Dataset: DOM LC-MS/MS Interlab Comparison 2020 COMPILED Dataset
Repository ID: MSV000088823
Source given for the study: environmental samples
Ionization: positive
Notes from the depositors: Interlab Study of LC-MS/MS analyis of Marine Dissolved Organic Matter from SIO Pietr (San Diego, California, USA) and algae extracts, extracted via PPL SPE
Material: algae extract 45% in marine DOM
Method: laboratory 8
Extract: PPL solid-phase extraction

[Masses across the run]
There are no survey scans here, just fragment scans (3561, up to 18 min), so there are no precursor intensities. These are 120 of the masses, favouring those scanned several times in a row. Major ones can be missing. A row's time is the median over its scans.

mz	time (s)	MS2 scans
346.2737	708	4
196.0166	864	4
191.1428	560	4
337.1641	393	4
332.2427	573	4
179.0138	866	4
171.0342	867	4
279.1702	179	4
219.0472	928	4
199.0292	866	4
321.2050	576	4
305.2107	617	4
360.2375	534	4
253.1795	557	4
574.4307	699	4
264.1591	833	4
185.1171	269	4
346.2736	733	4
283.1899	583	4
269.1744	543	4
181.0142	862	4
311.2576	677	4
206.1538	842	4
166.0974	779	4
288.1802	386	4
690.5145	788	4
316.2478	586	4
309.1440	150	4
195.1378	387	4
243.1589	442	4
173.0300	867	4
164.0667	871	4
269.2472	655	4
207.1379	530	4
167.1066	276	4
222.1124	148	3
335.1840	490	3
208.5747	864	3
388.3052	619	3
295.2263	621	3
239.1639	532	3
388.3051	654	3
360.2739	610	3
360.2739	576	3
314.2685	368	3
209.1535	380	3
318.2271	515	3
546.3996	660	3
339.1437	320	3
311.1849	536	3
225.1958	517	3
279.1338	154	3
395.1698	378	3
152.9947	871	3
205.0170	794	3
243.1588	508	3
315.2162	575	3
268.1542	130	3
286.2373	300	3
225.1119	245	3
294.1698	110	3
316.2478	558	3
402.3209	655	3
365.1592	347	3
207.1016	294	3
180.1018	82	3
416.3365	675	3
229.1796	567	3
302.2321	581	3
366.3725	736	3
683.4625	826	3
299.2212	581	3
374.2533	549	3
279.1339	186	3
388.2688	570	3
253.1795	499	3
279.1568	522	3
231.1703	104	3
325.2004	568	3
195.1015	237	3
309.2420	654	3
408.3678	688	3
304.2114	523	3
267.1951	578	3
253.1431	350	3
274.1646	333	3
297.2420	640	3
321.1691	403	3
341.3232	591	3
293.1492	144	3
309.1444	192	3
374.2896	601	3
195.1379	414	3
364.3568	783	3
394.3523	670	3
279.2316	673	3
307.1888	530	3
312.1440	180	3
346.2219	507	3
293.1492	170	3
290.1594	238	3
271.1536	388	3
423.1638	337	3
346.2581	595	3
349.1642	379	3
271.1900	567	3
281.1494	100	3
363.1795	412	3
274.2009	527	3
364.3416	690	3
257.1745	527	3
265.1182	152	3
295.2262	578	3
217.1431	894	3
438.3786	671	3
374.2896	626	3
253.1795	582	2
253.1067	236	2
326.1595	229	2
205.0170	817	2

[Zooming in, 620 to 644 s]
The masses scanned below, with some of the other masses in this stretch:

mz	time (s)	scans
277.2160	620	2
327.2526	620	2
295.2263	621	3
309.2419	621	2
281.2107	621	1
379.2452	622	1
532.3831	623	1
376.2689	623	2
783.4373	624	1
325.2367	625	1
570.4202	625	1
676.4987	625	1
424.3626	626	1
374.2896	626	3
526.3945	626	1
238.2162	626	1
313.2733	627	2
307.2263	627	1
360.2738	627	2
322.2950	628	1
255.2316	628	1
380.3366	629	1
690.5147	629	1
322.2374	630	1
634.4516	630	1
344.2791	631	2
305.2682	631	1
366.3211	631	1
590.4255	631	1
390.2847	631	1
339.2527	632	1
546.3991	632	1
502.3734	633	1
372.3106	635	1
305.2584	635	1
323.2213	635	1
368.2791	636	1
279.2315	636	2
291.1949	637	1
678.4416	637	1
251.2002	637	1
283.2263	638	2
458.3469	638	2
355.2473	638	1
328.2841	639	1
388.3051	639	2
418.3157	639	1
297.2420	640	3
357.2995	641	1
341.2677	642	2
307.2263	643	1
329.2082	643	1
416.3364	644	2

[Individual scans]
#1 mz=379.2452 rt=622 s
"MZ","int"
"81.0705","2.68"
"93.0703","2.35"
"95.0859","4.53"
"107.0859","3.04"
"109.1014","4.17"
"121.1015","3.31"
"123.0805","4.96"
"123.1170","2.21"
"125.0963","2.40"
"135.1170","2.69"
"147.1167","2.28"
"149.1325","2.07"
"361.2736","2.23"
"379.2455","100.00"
C20H36NaO5+; most likely C20H36O5 as [M+Na]+. No structure assigned.

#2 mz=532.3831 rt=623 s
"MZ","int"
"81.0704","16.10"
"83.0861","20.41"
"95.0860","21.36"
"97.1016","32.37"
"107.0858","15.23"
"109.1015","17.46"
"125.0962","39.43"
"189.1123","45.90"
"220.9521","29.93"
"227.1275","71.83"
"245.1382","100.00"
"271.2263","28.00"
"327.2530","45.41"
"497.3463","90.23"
Losses from the precursor: H2O + NH3 to 497.3463. Ion formula probably C28H54NO8+.

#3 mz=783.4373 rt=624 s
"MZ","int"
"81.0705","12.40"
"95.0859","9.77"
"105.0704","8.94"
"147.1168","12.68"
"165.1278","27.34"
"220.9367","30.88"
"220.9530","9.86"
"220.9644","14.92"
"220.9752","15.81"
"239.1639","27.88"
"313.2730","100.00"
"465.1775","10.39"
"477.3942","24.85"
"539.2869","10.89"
By mass alone: 165.1278 C11H17O+, 147.1168 C11H15+, 105.0704 C8H9+, 95.0859 C7H11+.

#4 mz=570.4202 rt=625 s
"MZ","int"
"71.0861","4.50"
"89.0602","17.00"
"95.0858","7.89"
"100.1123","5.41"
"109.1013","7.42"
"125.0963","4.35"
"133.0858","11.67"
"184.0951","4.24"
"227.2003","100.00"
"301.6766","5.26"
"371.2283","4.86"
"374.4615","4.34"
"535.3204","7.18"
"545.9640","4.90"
C28H60NO10+; most likely C28H56O10 as [M+NH4]+. No structure assigned. Class: Fatty Acyls.
Possible structures for C28H56O10 [M+NH4]+ (probability):
  CCCCCCCCCCCC(=O)OCCOCCOCCOCCOCCOCCOCCOCCO 44%
  none of these 56%

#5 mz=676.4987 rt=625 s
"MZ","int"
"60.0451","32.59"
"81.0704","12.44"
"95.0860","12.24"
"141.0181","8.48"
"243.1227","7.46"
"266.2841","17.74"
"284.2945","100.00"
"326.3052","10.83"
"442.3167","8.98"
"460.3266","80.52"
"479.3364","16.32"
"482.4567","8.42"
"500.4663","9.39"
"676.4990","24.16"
C36H70NO10+; most likely C36H69NO10 as [M+H]+. No structure assigned.

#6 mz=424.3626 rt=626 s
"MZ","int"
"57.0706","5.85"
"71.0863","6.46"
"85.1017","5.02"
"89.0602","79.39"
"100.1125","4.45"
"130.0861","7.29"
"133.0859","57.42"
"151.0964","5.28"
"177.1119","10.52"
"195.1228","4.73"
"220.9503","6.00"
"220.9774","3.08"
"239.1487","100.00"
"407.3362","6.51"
[M+NH4]+ of C22H46O6; probably Laureth-5, CCCCCCCCCCCCOCCOCCOCCOCCOCCO or a near isomer. Class: Organooxygen compounds.

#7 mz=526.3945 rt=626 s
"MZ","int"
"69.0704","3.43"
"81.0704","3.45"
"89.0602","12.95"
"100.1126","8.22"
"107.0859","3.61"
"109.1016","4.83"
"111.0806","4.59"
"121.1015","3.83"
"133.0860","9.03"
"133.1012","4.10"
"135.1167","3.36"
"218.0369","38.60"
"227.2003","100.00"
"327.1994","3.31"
C26H56NO9+; most likely C26H52O9 as [M+NH4]+. No structure assigned.
Possible structures for C26H52O9 [M+NH4]+ (probability):
  CCCCCCCCCCCC(=O)OCCOCCOCCOCCOCCOCCOCCO 48%
  none of these 52%

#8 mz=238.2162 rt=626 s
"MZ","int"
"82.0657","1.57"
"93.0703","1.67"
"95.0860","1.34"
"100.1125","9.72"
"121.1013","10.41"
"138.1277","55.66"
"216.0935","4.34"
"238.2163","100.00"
C15H28NO+; most likely C15H27NO as [M+H]+. No structure assigned.

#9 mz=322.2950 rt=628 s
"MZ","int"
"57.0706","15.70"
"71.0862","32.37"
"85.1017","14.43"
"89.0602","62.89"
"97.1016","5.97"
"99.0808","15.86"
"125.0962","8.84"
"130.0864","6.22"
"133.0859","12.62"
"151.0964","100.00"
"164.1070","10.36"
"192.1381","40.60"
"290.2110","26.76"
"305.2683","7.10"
Tentatively 2-[2-(2-undecoxyethoxy)ethoxy]ethanol, CCCCCCCCCCCOCCOCCOCCO or a related isomer (C17H36O4, [M+NH4]+). Class: Organooxygen compounds.

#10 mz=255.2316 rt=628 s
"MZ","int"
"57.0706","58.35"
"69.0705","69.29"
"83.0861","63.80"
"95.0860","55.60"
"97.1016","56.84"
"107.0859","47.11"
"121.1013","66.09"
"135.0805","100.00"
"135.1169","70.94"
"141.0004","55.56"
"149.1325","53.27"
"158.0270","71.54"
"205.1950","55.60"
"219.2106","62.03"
Losses from the precursor: 2 H2O to 219.2106. The ion is C16H31O2+. Class: Fatty Acyls.
Possible structures for C16H32O3 [M+H-H2O]+ (probability):
  methyl 10-hydroxypentadecanoate, CCCCCC(O)CCCCCCCCC(=O)OC 6%
  methyl 8-hydroxypentadecanoate, CCCCCCCC(O)CCCCCCC(=O)OC 5%
  methyl 7-hydroxypentadecanoate, CCCCCCCCC(O)CCCCCC(=O)OC 5%
  methyl 9-hydroxypentadecanoate, CCCCCCC(O)CCCCCCCC(=O)OC 5%
  none of these 79%

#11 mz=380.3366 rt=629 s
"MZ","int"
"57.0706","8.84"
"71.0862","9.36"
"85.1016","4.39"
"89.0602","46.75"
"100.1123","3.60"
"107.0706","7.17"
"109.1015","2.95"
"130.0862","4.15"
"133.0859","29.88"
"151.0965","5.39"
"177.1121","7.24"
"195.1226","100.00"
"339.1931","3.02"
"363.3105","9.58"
[M+NH4]+ of C20H42O5; probably 3,6,9,12-Tetraoxatetracosan-1-ol, CCCCCCCCCCCCOCCOCCOCCOCCO or a near isomer. Class: Organooxygen compounds.

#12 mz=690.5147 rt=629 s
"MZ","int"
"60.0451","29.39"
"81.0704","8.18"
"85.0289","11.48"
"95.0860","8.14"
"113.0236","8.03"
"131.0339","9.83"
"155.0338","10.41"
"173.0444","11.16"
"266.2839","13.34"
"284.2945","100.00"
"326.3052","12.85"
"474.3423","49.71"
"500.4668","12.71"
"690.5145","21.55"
Best formula C37H71NO10 as [M+H]+; not identified further.

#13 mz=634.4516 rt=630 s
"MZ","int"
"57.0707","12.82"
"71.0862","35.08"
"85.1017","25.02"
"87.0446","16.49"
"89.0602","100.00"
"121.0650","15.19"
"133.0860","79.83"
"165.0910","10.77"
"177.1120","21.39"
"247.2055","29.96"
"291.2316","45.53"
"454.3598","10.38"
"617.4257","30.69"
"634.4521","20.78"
The ion is C33H64NO10+.

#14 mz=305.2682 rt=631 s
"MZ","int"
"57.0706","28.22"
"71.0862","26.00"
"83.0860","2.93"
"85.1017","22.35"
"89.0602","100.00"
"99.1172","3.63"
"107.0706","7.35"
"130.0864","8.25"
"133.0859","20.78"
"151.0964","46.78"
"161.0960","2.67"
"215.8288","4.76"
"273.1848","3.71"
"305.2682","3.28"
Elutes with scan 9, and the two masses fit one molecule, C17H36O4, as [M+NH4]+ there and [M+H]+ here. [M+H]+ of C17H36O4; probably 2-[2-(2-undecoxyethoxy)ethoxy]ethanol, CCCCCCCCCCCOCCOCCOCCO or a near isomer. Class: Organooxygen compounds.

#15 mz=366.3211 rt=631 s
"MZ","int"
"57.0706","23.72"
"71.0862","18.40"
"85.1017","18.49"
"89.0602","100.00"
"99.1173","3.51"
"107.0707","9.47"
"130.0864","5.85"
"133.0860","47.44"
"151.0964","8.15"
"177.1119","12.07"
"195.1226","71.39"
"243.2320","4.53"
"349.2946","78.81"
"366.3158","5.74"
C19H44NO5+; most likely C19H40O5 as [M+NH4]+. No structure assigned. Class: Organooxygen compounds.
Possible structures for C19H40O5 [M+NH4]+ (probability):
  2-[2-[2-(2-undecoxyethoxy)ethoxy]ethoxy]ethanol, CCCCCCCCCCCOCCOCCOCCOCCO 50%
  2-[2-[2-[2-(9-methyldecoxy)ethoxy]ethoxy]ethoxy]ethanol, CC(C)CCCCCCCCOCCOCCOCCOCCO 4%
  none of these 46%

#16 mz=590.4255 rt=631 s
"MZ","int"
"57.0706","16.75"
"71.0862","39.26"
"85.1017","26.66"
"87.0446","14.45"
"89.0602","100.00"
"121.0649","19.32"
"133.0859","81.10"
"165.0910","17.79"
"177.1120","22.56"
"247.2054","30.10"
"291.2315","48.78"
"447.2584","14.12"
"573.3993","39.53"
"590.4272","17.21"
The ion is C31H60NO9+. Class: Phenol ethers.

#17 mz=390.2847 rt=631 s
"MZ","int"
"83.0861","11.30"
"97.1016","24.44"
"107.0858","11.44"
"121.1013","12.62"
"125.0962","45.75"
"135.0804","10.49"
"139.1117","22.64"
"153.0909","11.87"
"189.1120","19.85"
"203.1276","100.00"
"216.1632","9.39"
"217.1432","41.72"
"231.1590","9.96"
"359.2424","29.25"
The ion is C20H40NO6+. Class: Fatty Acyls.

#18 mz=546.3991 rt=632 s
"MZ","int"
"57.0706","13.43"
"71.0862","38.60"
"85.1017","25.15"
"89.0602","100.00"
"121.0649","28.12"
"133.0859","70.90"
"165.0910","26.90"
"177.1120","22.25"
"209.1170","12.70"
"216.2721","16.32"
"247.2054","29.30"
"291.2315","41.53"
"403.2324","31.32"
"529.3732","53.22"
The ion is C29H56NO8+. Class: Benzene and substituted derivatives.

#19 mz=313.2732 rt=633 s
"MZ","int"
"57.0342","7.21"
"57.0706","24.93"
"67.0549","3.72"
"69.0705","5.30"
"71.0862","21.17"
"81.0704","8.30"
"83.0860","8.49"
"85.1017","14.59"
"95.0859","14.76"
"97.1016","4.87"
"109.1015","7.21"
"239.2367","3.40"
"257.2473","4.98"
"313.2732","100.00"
Probably MG 16:0, C19H38O4, as [M+H-H2O]+.

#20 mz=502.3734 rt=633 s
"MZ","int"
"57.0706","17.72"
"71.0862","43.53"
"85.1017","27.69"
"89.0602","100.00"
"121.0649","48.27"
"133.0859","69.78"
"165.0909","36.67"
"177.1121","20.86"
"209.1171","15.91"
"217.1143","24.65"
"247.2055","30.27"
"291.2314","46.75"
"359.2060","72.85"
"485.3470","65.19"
Losses from the precursor: NH3 to 485.3470. C27H52NO7+; most likely C27H48O7 as [M+NH4]+. No structure assigned. Class: Benzene and substituted derivatives.
Possible structures for C27H48O7 [M+NH4]+ (probability):
  CCCCCCC(C)(C)c1ccc(OCCOCCOCCOCCOCCOCCO)cc1 21%
  CCCCCCCCCc1ccc(OCCOCCOCCOCCOCCOCCO)cc1 14%
  none of these 65%

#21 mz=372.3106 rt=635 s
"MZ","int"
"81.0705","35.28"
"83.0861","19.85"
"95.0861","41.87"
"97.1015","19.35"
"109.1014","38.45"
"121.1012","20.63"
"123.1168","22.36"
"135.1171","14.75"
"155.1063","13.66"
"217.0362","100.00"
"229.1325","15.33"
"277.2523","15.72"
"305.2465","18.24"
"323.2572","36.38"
C21H42NO4+; most likely C21H38O4 as [M+NH4]+. No structure assigned.

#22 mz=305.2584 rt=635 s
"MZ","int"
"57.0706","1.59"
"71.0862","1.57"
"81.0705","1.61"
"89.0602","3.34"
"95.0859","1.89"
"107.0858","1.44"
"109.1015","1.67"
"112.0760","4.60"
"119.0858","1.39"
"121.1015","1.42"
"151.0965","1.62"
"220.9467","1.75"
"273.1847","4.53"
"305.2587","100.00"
By mass alone: 112.0760 C6H10NO+, 109.1015 C8H13+, 107.0858 C8H11+, 95.0859 C7H11+, 89.0602 C4H9O2+.

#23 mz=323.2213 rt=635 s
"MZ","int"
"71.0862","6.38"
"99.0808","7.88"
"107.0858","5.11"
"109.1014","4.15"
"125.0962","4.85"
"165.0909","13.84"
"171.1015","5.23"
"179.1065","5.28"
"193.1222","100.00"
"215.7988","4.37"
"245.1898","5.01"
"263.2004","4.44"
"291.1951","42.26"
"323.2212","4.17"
Losses from the precursor: CH4O to 291.1951. C19H31O4+; most likely C19H30O4 as [M+H]+. No structure assigned.

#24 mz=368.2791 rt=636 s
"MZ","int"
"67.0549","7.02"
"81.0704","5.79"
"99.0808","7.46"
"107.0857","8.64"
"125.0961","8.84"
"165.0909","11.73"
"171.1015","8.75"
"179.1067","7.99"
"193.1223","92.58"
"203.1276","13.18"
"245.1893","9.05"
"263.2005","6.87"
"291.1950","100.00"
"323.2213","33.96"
Losses from the precursor: C2H7N to 323.2213. C21H38NO4+; most likely C21H34O4 as [M+NH4]+. No structure assigned.

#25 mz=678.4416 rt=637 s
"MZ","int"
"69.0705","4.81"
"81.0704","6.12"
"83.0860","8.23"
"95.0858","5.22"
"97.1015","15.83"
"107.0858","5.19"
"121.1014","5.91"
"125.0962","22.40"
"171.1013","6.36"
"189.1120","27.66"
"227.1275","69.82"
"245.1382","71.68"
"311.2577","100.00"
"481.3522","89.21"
C34H64NO12+; most likely C34H60O12 as [M+NH4]+. No structure assigned.

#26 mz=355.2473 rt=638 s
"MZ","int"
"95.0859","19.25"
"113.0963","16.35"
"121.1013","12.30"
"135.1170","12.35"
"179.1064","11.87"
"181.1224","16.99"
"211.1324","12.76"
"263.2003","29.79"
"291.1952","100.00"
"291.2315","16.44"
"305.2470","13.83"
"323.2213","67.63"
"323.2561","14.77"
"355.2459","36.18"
C20H35O5+; most likely C20H34O5 as [M+H]+. No structure assigned.

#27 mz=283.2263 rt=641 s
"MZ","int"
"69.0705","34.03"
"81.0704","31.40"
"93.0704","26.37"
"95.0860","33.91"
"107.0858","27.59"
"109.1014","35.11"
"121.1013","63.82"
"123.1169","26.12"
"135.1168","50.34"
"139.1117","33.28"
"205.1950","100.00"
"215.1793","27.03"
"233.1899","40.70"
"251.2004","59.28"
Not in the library, but it fragments like FA 15:1 methyl ester offset by +27.9949 = +CO. Formula C17H30O3, [M+H]+. The link is tentative.

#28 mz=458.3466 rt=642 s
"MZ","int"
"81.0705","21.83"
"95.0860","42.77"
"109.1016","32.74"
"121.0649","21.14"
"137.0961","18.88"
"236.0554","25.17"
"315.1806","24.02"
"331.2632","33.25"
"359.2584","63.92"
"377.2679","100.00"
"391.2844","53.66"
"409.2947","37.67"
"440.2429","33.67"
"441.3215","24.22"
Losses from the precursor: NH3 to 441.3215. C25H48NO6+; most likely C25H44O6 as [M+NH4]+. No structure assigned.

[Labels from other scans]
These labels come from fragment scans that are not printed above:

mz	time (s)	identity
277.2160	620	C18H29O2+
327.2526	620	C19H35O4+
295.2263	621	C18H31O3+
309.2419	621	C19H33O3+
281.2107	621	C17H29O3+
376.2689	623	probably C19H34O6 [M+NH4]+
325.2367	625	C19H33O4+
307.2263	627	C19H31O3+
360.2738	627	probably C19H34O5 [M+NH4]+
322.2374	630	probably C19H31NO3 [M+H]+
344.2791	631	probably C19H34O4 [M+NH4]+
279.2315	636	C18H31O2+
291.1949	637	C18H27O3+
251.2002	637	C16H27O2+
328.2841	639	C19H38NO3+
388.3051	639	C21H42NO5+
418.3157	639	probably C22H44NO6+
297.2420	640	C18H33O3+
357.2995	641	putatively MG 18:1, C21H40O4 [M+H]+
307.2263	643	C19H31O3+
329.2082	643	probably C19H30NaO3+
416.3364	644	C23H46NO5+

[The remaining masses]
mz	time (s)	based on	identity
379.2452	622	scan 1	probably C20H36O5 [M+Na]+
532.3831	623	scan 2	tentatively C28H54NO8+
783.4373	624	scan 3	unknown
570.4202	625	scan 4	probably C28H56O10 [M+NH4]+
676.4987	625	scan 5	probably C36H69NO10 [M+H]+
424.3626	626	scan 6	likely Laureth-5 or an isomer, C22H46O6 [M+NH4]+, usually a lab contaminant
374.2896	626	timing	probably [M+NH4]+ of the molecule that gives 379.2452 (C20H36O5)
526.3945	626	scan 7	probably C26H52O9 [M+NH4]+
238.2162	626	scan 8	probably C15H27NO [M+H]+
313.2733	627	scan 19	likely MG 16:0, C19H38O4 [M+H-H2O]+
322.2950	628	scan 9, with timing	probably [M+NH4]+ of the molecule that gives 305.2682 (likely 2-[2-(2-undecoxyethoxy)ethoxy]ethanol or an isomer), usually a lab contaminant
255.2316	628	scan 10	C16H31O2+
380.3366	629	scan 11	likely 3,6,9,12-Tetraoxatetracosan-1-ol or an isomer, C20H42O5 [M+NH4]+, usually a lab contaminant
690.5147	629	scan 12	probably C37H71NO10 [M+H]+
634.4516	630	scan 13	C33H64NO10+, in a PEG-type series, so probably a contaminant
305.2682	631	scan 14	likely 2-[2-(2-undecoxyethoxy)ethoxy]ethanol or an isomer, C17H36O4 [M+H]+, usually a lab contaminant
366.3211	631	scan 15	probably C19H40O5 [M+NH4]+
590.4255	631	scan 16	C31H60NO9+, in a PEG-type series, so probably a contaminant
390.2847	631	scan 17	C20H40NO6+
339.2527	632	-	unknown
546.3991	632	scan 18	C29H56NO8+, in a PEG-type series, so probably a contaminant
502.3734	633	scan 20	probably C27H48O7 [M+NH4]+, in a PEG-type series, so probably a contaminant
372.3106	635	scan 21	probably C21H38O4 [M+NH4]+
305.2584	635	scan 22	unknown
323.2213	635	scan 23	probably C19H30O4 [M+H]+
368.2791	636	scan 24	probably C21H34O4 [M+NH4]+
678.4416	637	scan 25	probably C34H60O12 [M+NH4]+
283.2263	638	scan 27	probably C17H30O3 [M+H]+
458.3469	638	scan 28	probably C25H44O6 [M+NH4]+, in a PEG-type series, so probably a contaminant
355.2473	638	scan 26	probably C20H34O5 [M+H]+
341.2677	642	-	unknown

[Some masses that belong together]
- At 622 s, 2 masses probably come from one molecule, C20H36O5: 379.2452 [M+Na]+ and 374.2896 [M+NH4]+.
- At 631 s, 2 masses probably come from one molecule, likely 2-[2-(2-undecoxyethoxy)ethoxy]ethanol or an isomer (C17H36O4), usually a lab contaminant: 305.2682 [M+H]+ and 322.2950 [M+NH4]+.